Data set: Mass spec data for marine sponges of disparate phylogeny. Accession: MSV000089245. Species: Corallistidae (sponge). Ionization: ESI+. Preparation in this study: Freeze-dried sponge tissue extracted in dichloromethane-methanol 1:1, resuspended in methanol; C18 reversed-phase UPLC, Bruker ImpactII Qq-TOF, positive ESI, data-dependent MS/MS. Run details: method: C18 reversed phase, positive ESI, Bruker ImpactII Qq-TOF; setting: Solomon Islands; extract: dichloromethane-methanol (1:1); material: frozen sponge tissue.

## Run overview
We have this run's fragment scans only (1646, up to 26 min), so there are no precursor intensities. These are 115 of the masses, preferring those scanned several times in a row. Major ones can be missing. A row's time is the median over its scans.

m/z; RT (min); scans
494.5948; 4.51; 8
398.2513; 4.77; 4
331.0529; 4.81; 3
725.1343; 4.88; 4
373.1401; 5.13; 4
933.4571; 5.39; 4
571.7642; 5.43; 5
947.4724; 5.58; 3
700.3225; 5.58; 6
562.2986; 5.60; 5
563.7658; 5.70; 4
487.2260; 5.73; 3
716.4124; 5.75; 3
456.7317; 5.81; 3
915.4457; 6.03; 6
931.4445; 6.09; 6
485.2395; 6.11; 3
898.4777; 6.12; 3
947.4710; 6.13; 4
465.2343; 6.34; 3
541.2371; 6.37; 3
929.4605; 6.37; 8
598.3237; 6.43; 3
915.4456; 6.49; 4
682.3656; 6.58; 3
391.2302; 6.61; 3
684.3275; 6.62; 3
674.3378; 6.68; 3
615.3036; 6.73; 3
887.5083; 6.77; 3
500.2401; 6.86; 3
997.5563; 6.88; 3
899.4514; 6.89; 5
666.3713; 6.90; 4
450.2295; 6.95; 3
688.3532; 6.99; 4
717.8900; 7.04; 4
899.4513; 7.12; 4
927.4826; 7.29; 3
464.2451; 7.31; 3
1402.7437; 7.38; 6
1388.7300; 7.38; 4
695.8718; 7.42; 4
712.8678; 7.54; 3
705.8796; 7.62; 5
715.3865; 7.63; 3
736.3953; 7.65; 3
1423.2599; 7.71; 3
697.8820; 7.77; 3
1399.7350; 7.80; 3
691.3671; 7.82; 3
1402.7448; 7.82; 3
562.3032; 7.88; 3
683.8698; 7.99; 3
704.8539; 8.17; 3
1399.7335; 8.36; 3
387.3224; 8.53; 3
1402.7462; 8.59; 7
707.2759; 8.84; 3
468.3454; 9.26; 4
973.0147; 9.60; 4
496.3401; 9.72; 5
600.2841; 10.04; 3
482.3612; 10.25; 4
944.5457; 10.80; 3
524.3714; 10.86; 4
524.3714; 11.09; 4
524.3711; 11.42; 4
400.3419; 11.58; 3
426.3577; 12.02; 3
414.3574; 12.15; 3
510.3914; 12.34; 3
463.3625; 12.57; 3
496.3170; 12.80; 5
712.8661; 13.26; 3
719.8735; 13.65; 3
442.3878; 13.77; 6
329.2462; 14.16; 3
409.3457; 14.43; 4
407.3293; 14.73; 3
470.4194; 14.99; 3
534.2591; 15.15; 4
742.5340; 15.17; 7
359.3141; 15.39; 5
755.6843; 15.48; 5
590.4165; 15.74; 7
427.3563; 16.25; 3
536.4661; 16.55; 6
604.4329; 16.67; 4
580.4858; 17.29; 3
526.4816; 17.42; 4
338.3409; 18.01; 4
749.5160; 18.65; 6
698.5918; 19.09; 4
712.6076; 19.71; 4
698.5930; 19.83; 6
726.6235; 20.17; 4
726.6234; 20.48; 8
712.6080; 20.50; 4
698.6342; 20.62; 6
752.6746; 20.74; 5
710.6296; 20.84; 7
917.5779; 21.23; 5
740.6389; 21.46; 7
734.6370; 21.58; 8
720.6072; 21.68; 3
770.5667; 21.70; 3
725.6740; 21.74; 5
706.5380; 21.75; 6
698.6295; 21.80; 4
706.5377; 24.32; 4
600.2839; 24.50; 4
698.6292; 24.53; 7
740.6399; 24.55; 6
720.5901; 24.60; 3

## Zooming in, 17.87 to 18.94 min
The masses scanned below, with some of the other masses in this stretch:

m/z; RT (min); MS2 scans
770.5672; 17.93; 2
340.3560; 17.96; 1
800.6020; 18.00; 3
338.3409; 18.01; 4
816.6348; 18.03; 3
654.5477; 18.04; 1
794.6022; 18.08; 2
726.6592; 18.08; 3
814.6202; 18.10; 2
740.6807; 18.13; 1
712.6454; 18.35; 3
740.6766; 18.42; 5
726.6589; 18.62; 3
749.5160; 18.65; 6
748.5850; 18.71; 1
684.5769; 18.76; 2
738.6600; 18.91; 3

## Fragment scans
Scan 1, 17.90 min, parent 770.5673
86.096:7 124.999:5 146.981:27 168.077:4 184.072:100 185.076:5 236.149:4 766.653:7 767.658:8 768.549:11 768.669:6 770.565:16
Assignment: C43H81NO8P+; most likely C43H80NO8P as [M+H]+. No structure assigned. (p = 0.93).
Peak assignments:
- 86.096: C5H12N+
- 124.999: C2H6O4P+
- 168.077: C5H15NO3P+
- 184.072: C5H15NO4P+
- 236.149: C10H22NO5+
- 770.565: C43H81NO8P+ precursor

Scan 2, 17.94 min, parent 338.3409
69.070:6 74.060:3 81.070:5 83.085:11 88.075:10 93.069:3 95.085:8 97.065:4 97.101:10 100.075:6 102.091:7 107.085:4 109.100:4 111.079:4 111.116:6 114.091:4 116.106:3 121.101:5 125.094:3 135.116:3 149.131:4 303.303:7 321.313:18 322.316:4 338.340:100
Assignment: C22H44NO+; most likely C22H43NO as [M+H]+. No structure assigned. (p = 0.94).
Peak assignments:
- 69.070: C5H9+
- 74.060: C3H8NO+
- 81.070: C6H9+
- 83.085: C6H11+
- 88.075: C4H10NO+
- 93.069: C7H9+
- 95.085: C7H11+
- 97.065: C6H9O+
- 97.101: C7H13+
- 100.075: C5H10NO+
- 102.091: C5H12NO+
- 107.085: C8H11+
- 109.100: C8H13+
- 111.079: C7H11O+
- 111.116: C8H15+
- 114.091: C6H12NO+
- 116.106: C6H14NO+
- 121.101: C9H13+
- 125.094: C8H13O+
- 135.116: C10H15+
- 149.131: C11H17+
- 303.303: C22H39+ (loss of H2O + NH3)
- 321.313: C22H41O+ (loss of NH3)
- 338.340: C22H44NO+ precursor

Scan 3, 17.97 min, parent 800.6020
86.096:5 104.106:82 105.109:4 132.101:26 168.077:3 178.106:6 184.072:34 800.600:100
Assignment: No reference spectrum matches. No formula scored well. Low-mass fragments fit 104.106 C5H14NO+, 86.096 C5H12N+. Possible markers: 104.106 (choline).

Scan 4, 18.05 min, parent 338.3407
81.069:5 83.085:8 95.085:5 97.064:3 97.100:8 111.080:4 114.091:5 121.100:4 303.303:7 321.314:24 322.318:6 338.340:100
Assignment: C22H44NO+; most likely C22H43NO as [M+H]+. No structure assigned. (p = 0.90).
Peak assignments:
- 81.069: C6H9+
- 83.085: C6H11+
- 95.085: C7H11+
- 97.064: C6H9O+
- 97.100: C7H13+
- 111.080: C7H11O+
- 114.091: C6H12NO+
- 121.100: C9H13+
- 303.303: C22H39+ (loss of H2O + NH3)
- 321.314: C22H41O+ (loss of NH3)
- 338.340: C22H44NO+ precursor

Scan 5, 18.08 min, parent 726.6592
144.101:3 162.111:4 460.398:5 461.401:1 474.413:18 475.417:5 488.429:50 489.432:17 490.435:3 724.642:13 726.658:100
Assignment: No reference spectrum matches. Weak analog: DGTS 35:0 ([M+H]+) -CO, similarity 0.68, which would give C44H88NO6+. Formula candidates: C44H88NO6+, score 0.78. If C44H88NO6+: fragment formulas: 488.429 C28H58NO5+, 474.413 C27H56NO5+, 460.398 C26H54NO5+, 162.111 C7H16NO3+.

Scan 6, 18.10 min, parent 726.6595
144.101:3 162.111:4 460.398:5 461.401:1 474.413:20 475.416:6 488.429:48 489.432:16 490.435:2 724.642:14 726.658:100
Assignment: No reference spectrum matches. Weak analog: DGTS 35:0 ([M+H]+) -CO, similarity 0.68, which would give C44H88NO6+. Formula candidates: C44H88NO6+, score 0.76. If C44H88NO6+: fragment formulas: 488.429 C28H58NO5+, 474.413 C27H56NO5+, 460.398 C26H54NO5+, 162.111 C7H16NO3+.

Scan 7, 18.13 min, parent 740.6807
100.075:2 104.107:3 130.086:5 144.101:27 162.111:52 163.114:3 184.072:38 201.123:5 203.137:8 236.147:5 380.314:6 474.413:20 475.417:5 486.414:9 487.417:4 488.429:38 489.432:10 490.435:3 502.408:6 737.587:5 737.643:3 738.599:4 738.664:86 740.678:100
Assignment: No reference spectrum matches. Formula candidates: C45H90NO6+, score 0.26.

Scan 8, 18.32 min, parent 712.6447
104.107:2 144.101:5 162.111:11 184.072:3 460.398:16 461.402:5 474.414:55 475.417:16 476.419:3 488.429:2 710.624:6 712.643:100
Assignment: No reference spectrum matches. Formula candidates: C43H86NO6+, score 0.73. If C43H86NO6+: assigned product ions: 488.429 C28H58NO5+, 474.414 C27H56NO5+, 460.398 C26H54NO5+, 162.111 C7H16NO3+.

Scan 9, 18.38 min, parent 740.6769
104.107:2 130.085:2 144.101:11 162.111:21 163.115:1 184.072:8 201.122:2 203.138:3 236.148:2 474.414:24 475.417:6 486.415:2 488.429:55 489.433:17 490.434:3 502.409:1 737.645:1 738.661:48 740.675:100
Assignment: Ion formula probably C45H90NO6+.
Peak assignments:
- 104.107: C5H14NO+
- 144.101: C7H14NO2+
- 162.111: C7H16NO3+
- 474.414: C27H56NO5+
- 488.429: C28H58NO5+
- 740.675: C45H90NO6+ precursor

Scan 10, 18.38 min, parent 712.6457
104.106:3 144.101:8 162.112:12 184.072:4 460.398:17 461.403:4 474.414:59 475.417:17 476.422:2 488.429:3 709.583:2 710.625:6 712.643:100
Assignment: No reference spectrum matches. Formula candidates: C43H86NO6+, score 0.69. If C43H86NO6+: assigned product ions: 488.429 C28H58NO5+, 474.414 C27H56NO5+, 460.398 C26H54NO5+, 162.112 C7H16NO3+.

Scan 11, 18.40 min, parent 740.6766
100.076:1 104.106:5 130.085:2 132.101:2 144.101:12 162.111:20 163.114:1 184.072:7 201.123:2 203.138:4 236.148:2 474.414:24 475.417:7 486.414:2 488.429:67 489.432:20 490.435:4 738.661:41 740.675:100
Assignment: Ion formula probably C45H90NO6+.
Peak assignments:
- 104.106: C5H14NO+
- 144.101: C7H14NO2+
- 162.111: C7H16NO3+
- 474.414: C27H56NO5+
- 488.429: C28H58NO5+
- 740.675: C45H90NO6+ precursor

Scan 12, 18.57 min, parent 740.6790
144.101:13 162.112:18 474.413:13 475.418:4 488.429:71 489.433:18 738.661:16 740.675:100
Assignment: Ion formula probably C45H90NO6+.
Peak assignments:
- 144.101: C7H14NO2+
- 162.112: C7H16NO3+
- 474.413: C27H56NO5+
- 488.429: C28H58NO5+
- 740.675: C45H90NO6+ precursor

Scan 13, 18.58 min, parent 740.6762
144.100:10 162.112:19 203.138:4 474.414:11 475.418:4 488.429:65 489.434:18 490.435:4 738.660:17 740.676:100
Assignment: Ion formula probably C45H90NO6+.
Peak assignments:
- 144.100: C7H14NO2+
- 162.112: C7H16NO3+
- 474.414: C27H56NO5+
- 488.429: C28H58NO5+
- 740.676: C45H90NO6+ precursor

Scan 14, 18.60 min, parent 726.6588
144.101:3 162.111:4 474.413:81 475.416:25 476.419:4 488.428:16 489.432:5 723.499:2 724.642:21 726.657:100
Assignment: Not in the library, but it fragments like DGTS 34:0 offset by -13.9793 = +H2 -O. Formula C44H87NO6, [M+H]+. The link is tentative.
Peak assignments:
- 144.101: C7H14NO2+
- 162.111: C7H16NO3+
- 474.413: C27H56NO5+
- 488.428: C28H58NO5+
- 726.657: C44H88NO6+ precursor

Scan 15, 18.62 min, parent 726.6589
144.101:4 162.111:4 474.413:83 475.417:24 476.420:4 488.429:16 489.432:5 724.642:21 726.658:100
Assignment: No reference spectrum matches. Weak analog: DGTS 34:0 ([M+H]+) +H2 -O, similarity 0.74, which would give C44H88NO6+. Formula candidates: C44H88NO6+, score 0.76. If C44H88NO6+: assigned product ions: 488.429 C28H58NO5+, 474.413 C27H56NO5+, 162.111 C7H16NO3+.

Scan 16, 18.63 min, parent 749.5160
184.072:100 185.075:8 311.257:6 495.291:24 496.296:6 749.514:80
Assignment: Tentatively the lipid SM 37:7;O3 (C42H73N2O7P, [M+H]+). (p = 0.60).
Peak assignments:
- 184.072: C5H15NO4P+
- 495.291: C26H44N2O5P+
- 749.514: C42H74N2O7P+ precursor

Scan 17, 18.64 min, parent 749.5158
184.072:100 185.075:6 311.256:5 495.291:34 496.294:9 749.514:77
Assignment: Tentatively the lipid SM 37:7;O3 (C42H73N2O7P, [M+H]+). (p = 0.59).
Peak assignments:
- 184.072: C5H15NO4P+
- 495.291: C26H44N2O5P+
- 749.514: C42H74N2O7P+ precursor

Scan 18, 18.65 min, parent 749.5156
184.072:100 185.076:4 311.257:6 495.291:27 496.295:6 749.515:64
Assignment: Tentatively the lipid SM 37:7;O3 (C42H73N2O7P, [M+H]+). (p = 0.59).
Peak assignments:
- 184.072: C5H15NO4P+
- 495.291: C26H44N2O5P+
- 749.515: C42H74N2O7P+ precursor

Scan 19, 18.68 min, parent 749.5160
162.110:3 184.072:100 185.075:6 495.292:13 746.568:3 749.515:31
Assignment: Tentatively the lipid SM 37:7;O3 (C42H73N2O7P, [M+H]+). (p = 0.60).
Peak assignments:
- 184.072: C5H15NO4P+
- 495.292: C26H44N2O5P+
- 749.515: C42H74N2O7P+ precursor

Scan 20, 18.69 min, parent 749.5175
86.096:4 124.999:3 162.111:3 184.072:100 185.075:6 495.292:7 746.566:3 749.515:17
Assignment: Tentatively the lipid SM 37:7;O3 (C42H73N2O7P, [M+H]+). (p = 0.60).
Peak assignments:
- 184.072: C5H15NO4P+
- 495.292: C26H44N2O5P+
- 749.515: C42H74N2O7P+ precursor

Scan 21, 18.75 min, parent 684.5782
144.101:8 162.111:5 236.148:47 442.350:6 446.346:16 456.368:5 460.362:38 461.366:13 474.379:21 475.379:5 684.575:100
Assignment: [M+H]+ of DGTS 30:0, C40H77NO7 (rule-based lipid annotation).
Peak assignments:
- 144.101: C7H14NO2+
- 162.111: C7H16NO3+
- 236.148: C10H22NO5+
- 442.350: C25H48NO5+
- 446.346: C24H48NO6+
- 456.368: C26H50NO5+
- 460.362: C25H50NO6+
- 474.379: C26H52NO6+
- 684.575: C40H78NO7+ precursor

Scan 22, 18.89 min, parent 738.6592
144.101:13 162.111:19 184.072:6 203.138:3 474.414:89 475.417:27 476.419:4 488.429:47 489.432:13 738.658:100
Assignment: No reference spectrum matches. Formula candidates: C45H88NO6+, score 0.58. If C45H88NO6+: assigned ions: 488.429 C28H58NO5+, 474.414 C27H56NO5+, 162.111 C7H16NO3+.

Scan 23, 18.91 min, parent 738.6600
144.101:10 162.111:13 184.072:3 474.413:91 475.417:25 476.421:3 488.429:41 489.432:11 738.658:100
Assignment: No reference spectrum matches. Formula candidates: C45H88NO6+, score 0.53. If C45H88NO6+: assigned ions: 488.429 C28H58NO5+, 474.413 C27H56NO5+, 162.111 C7H16NO3+.

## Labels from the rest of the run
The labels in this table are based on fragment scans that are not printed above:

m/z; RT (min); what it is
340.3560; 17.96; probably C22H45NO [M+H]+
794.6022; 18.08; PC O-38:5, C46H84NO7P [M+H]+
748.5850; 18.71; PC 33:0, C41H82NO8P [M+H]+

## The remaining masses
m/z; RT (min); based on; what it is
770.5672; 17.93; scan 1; probably C43H80NO8P [M+H]+
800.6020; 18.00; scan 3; unknown
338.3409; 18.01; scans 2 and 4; probably C22H43NO [M+H]+
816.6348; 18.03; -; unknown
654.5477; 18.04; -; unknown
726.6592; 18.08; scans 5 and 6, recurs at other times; unknown (perhaps background, or a peak's tail)
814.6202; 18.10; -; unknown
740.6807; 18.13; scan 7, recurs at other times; unknown (perhaps background, or a peak's tail)
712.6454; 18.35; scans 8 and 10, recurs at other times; unknown (perhaps background, or a peak's tail)
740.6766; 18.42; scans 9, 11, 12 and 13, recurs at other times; tentatively C45H90NO6+ (perhaps background, or a peak's tail)
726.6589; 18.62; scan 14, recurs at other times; probably C44H87NO6 [M+H]+ (perhaps background, or a peak's tail)
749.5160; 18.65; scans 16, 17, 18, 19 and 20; tentatively SM 37:7;O3, C42H73N2O7P [M+H]+
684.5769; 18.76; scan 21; DGTS 30:0, C40H77NO7 [M+H]+
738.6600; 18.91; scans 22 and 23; unknown